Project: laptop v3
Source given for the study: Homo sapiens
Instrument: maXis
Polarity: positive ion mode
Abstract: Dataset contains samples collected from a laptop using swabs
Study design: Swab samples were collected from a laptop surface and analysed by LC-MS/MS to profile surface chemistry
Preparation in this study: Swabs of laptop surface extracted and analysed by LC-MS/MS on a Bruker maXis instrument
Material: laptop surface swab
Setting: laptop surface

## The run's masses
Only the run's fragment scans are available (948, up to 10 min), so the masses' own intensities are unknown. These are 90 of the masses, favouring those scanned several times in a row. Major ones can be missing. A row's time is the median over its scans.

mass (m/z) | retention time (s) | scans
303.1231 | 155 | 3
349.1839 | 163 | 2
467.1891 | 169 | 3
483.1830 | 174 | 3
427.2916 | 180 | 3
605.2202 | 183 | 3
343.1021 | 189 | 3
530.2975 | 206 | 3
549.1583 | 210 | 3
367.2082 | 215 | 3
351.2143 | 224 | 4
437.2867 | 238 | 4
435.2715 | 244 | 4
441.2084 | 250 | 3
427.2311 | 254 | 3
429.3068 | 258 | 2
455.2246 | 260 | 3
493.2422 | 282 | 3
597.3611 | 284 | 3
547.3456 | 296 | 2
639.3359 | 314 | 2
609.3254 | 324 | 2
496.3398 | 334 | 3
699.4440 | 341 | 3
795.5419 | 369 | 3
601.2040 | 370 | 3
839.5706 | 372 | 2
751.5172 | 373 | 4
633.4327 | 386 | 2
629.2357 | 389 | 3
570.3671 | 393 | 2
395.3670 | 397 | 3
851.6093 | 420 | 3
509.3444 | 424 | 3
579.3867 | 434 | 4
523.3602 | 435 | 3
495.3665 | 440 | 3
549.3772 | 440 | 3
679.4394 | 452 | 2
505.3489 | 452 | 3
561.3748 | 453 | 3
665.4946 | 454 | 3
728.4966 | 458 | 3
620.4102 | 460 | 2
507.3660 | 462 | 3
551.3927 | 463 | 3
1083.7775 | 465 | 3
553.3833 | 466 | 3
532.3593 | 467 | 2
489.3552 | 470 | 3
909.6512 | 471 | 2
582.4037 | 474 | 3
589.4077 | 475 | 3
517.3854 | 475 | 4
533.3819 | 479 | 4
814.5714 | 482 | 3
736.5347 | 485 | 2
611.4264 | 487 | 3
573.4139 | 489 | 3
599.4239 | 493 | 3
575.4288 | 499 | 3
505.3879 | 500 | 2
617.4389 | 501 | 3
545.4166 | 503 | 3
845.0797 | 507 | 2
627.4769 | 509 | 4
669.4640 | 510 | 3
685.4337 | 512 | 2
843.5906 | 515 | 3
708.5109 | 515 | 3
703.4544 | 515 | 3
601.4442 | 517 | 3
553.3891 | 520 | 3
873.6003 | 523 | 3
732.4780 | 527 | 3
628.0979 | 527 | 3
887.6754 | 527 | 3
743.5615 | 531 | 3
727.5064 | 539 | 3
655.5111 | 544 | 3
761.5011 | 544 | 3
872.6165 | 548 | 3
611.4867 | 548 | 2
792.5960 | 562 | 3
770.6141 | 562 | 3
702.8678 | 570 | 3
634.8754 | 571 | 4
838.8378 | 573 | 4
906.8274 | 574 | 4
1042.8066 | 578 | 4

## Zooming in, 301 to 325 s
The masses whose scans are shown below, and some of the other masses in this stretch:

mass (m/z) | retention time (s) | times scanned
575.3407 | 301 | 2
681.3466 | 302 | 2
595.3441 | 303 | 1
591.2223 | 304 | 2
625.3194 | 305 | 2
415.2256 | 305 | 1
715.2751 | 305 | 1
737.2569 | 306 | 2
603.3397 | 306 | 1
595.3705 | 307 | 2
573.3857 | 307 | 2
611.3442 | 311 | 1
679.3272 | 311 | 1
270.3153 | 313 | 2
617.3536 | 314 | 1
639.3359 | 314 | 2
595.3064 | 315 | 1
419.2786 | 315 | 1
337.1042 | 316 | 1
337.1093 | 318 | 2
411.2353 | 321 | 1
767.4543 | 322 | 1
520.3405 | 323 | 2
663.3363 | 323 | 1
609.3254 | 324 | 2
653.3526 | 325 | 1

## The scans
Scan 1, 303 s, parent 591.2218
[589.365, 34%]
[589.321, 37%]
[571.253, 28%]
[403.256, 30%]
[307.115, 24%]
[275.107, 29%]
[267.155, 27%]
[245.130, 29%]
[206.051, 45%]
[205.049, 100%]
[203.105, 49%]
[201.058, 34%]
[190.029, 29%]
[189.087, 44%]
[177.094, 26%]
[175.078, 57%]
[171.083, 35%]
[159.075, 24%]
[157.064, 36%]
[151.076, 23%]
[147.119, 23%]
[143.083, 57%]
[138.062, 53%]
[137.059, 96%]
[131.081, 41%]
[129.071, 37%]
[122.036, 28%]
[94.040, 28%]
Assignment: Tentative composition C31H36NaO10+. This scan alone may not settle the call.

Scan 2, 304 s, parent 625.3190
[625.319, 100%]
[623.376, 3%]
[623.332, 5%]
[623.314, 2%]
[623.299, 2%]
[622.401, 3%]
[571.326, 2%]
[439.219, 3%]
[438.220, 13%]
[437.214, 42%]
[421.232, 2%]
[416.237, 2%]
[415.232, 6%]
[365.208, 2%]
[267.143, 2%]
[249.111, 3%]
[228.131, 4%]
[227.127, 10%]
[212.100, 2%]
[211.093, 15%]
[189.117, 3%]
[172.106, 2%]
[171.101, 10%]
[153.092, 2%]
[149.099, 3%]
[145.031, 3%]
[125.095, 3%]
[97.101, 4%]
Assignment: Tentative composition C30H50NaO12+. This scan alone may not settle the call. (p = 0.80).
Peak assignments: 97.101 C7H13+ | 125.095 C8H13O+ | 171.101 C9H15O3+ | 211.093 C9H16NaO4+ | 227.127 C12H19O4+ | 267.143 C11H23O7+ | 625.319 C30H50NaO12+ precursor

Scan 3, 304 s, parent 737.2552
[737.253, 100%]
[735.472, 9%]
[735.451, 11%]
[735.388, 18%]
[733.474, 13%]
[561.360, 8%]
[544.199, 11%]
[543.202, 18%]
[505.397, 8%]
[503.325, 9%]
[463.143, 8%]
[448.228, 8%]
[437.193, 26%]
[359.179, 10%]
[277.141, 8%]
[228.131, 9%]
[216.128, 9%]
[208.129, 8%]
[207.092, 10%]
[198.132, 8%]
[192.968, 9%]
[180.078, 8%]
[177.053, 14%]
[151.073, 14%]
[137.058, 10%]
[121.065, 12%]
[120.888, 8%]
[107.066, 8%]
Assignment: Tentative composition C40H42NaO12+.

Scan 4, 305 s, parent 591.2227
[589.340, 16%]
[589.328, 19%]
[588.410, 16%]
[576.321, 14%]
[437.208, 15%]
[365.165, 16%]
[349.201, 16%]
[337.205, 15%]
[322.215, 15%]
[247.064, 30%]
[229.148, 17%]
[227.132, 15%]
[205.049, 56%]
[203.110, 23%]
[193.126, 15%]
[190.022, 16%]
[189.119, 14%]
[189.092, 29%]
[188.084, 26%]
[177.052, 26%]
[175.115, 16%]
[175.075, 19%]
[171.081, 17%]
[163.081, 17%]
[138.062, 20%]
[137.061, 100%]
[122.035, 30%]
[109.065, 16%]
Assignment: Tentative composition C31H36NaO10+. This scan alone may not settle the call.

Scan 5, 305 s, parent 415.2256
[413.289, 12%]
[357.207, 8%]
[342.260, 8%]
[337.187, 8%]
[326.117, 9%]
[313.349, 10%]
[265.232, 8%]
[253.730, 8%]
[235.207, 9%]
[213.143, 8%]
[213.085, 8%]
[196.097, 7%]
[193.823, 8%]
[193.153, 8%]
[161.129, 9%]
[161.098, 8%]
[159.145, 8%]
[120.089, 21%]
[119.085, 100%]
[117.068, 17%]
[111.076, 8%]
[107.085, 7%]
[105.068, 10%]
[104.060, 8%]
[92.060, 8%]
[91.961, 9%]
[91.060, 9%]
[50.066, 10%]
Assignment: Small ions: 119.085 C9H11+, 107.085 C8H11+.

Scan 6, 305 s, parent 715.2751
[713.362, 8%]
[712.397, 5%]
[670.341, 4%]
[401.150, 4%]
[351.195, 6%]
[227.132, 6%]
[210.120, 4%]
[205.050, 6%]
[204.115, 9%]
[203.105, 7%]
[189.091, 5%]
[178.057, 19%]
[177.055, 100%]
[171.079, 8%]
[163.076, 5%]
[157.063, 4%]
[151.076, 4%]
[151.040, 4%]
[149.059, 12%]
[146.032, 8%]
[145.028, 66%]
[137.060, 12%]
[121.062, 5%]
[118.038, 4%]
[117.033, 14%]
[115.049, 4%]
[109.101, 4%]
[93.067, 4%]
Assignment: Ion C40H43O12+, likely [M+H]+ of C40H42O12; structure open. This scan alone may not settle the call. (p = 0.82).
Possible structures for C40H42O12 [M+H]+ (probability): COc1cc(C=CC(=O)OCC(Cc2ccc(O)c(OC)c2)C(COC(=O)C=Cc2ccc(O)c(OC)c2)Cc2ccc(O)c(OC)c2)ccc1O (29%) | COc1ccc(C=CC(=O)OCC(Cc2ccc(O)c(OC)c2)C(COC(=O)C=Cc2ccc(O)c(OC)c2)Cc2ccc(O)c(OC)c2)cc1O (4%) | not listed (67%)
Peak assignments: 117.033 C8H5O+ | 137.060 C8H9O2+ | 145.028 C9H5O2+ | 149.059 C9H9O2+ | 151.076 C9H11O2+ | 163.076 C10H11O2+ | 177.055 C10H9O3+ | 189.091 C12H13O2+ | 205.050 C11H9O4+ | 351.195 C23H27O3+

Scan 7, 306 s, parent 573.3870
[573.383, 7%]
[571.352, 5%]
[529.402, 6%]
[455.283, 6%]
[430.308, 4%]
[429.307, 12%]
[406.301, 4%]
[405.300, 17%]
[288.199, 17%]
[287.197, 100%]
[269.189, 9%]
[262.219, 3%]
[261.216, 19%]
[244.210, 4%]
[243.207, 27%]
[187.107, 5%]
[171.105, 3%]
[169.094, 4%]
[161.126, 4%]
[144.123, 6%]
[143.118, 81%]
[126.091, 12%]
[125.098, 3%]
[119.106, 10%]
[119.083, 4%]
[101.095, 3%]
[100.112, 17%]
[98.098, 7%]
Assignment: Possibly a dimer of the ion at 287.197. Small ions: 119.106 C6H15O2+, 100.112 C6H14N+.

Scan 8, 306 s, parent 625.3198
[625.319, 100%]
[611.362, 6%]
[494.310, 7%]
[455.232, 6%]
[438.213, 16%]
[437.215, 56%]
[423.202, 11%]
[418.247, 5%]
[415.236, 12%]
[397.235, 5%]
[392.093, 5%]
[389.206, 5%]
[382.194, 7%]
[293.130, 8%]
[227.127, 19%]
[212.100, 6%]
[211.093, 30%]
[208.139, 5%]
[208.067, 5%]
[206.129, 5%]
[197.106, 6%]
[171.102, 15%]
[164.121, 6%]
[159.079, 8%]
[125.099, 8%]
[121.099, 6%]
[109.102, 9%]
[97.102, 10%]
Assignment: Tentative composition C30H50NaO12+. This scan alone may not settle the call. (p = 0.81).
Peak assignments: 97.102 C7H13+ | 159.079 C9H12NaO+ | 171.102 C9H15O3+ | 211.093 C9H16NaO4+ | 227.127 C12H19O4+ | 397.235 C23H34NaO4+ | 423.202 C22H31O8+ | 625.319 C30H50NaO12+ precursor

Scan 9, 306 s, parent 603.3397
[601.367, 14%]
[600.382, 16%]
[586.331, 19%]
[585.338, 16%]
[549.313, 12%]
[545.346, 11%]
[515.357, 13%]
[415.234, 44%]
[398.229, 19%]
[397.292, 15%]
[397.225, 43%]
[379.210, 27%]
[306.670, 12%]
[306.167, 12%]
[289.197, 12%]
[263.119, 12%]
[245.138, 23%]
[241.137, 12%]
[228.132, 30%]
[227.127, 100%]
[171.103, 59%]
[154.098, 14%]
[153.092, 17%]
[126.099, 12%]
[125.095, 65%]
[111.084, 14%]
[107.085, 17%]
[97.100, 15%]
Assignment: Tentative composition C30H51O12+. This scan alone may not settle the call.

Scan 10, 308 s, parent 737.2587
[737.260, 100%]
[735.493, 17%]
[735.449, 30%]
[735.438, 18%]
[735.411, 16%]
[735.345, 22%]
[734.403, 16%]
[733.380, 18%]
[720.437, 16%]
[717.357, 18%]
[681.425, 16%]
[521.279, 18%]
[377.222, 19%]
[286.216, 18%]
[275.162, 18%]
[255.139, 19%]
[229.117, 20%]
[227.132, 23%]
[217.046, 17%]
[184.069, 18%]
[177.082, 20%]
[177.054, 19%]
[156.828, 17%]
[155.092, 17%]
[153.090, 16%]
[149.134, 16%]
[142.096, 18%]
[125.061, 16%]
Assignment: Appears at about the same time as scan 6, and the two masses fit one molecule, C40H42O12, as [M+H]+ there and [M+Na]+ here. That would make the ion C40H42NaO12+.

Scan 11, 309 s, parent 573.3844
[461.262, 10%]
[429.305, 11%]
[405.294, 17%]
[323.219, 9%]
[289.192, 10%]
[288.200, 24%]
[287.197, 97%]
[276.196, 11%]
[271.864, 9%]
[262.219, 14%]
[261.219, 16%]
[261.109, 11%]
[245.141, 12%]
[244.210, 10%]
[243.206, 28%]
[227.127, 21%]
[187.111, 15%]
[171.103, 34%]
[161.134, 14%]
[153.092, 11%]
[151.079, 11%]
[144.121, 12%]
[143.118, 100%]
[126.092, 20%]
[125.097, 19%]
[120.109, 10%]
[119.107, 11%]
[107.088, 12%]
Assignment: Possibly a dimer of the ion at 287.197. Small ions: 126.092 C7H12NO+, 125.097 C8H13O+, 119.107 C6H15O2+.

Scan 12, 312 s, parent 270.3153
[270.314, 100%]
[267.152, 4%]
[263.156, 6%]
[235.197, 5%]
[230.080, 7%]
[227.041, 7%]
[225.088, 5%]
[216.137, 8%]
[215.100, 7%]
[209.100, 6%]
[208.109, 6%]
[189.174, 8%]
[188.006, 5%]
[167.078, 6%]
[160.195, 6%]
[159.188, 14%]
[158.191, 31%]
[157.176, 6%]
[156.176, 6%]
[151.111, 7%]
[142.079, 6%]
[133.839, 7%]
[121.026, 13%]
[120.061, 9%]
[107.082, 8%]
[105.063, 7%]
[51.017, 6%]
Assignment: Composition C18H40N+; not identified further.

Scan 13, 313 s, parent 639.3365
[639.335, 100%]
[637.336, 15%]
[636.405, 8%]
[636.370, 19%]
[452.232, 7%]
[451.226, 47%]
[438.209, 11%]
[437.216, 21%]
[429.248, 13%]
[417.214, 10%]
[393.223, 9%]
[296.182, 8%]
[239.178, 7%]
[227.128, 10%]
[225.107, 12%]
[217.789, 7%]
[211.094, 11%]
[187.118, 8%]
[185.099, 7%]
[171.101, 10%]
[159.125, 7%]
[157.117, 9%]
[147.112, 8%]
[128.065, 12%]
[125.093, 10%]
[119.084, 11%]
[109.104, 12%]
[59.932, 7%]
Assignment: Tentative composition C31H52NaO12+. This ion alone may not settle the call.

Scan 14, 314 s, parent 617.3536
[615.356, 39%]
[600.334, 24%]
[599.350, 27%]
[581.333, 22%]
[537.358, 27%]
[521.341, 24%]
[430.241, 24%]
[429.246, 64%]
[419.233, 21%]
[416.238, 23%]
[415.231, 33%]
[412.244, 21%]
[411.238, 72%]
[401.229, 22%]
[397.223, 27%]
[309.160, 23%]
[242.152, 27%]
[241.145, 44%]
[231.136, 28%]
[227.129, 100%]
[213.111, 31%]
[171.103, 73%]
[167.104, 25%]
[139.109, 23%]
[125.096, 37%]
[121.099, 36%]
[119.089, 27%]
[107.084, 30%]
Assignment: Tentative composition C31H53O12+. This scan alone may not settle the call. (p = 0.82).
Possible structures for C31H52O12 [M+H]+ (probability): CC(COC(=O)CCCCCCCC(=O)O)(COC(=O)CCCCCCCC(=O)O)OC(=O)CCCCCCCC(=O)O (16%) | not listed (84%)
Peak assignments: 107.084 C8H11+ | 125.096 C8H13O+ | 213.111 C11H17O4+ | 227.129 C12H19O4+ | 231.136 C15H19O2+ | 241.145 C13H21O4+ | 397.223 C21H33O7+ | 411.238 C22H35O7+ | 412.244 C22H36O7+• | 415.231 C21H35O8+ | 416.238 C21H36O8+• | 429.246 C22H37O8+ | 581.333 C31H49O10+

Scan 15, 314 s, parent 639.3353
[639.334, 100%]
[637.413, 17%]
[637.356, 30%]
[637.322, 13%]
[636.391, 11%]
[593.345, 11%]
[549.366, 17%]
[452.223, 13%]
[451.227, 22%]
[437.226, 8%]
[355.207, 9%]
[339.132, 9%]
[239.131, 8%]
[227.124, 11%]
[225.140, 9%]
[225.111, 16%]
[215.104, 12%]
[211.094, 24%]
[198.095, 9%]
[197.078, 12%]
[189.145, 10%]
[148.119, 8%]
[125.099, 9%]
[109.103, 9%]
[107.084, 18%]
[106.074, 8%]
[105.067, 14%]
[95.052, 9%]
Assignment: Tentative composition C31H52NaO12+. This ion alone may not settle the call.

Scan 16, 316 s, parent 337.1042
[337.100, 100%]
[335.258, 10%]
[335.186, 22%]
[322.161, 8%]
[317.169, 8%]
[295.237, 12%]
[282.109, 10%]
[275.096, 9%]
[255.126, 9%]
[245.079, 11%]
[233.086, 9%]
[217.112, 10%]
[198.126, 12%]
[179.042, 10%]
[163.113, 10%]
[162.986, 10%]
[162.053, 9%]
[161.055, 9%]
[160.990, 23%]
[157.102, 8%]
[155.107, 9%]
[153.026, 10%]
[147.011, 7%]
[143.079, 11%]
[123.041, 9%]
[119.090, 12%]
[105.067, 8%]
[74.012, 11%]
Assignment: Small ions: 157.102 C12H13+, 155.107 C9H15O2+.

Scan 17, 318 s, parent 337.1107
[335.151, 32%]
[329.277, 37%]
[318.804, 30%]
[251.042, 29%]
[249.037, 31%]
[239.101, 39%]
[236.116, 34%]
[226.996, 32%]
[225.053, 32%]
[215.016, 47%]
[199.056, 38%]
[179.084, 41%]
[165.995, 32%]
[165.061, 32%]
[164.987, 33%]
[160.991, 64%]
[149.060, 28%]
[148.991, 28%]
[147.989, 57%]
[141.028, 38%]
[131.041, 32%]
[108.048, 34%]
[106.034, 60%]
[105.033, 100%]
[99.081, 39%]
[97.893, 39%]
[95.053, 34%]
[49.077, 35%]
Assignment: Small ions: 141.028 C5H5N2O3+, 99.081 C6H11O+.

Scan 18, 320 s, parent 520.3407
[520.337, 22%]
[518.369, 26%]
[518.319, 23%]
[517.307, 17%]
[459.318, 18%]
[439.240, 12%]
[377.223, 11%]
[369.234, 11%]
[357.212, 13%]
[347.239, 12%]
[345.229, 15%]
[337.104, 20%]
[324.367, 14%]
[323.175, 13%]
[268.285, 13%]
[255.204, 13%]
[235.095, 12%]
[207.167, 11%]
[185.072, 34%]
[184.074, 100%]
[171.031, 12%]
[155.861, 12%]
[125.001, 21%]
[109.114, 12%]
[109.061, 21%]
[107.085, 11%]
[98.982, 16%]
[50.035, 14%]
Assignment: Tentative composition C26H51NO7P+.

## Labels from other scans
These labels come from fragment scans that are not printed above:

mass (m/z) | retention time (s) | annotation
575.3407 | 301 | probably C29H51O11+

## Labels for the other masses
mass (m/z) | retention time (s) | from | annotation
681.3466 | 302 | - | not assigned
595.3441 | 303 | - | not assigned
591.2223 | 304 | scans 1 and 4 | tentatively C31H36NaO10+
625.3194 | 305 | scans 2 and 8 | tentatively C30H50NaO12+
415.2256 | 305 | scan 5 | not assigned
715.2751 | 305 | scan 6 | probably C40H42O12 [M+H]+
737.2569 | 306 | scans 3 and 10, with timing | probably [M+Na]+ of the molecule that gives 715.2751 (C40H42O12)
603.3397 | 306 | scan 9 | tentatively C30H51O12+
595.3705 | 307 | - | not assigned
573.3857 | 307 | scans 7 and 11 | not assigned
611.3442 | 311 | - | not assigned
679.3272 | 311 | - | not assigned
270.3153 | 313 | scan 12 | probably C18H40N+
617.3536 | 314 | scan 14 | tentatively C31H53O12+
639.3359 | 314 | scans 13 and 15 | tentatively C31H52NaO12+
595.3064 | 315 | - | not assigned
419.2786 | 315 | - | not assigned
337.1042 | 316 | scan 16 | not assigned
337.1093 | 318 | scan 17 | not assigned
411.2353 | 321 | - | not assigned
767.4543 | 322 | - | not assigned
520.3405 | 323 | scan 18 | tentatively C26H51NO7P+
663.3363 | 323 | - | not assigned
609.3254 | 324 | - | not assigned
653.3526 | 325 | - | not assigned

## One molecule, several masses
- At 305 s, 2 masses probably come from one molecule, C40H42O12: 715.2751 [M+H]+ and 737.2569 [M+Na]+.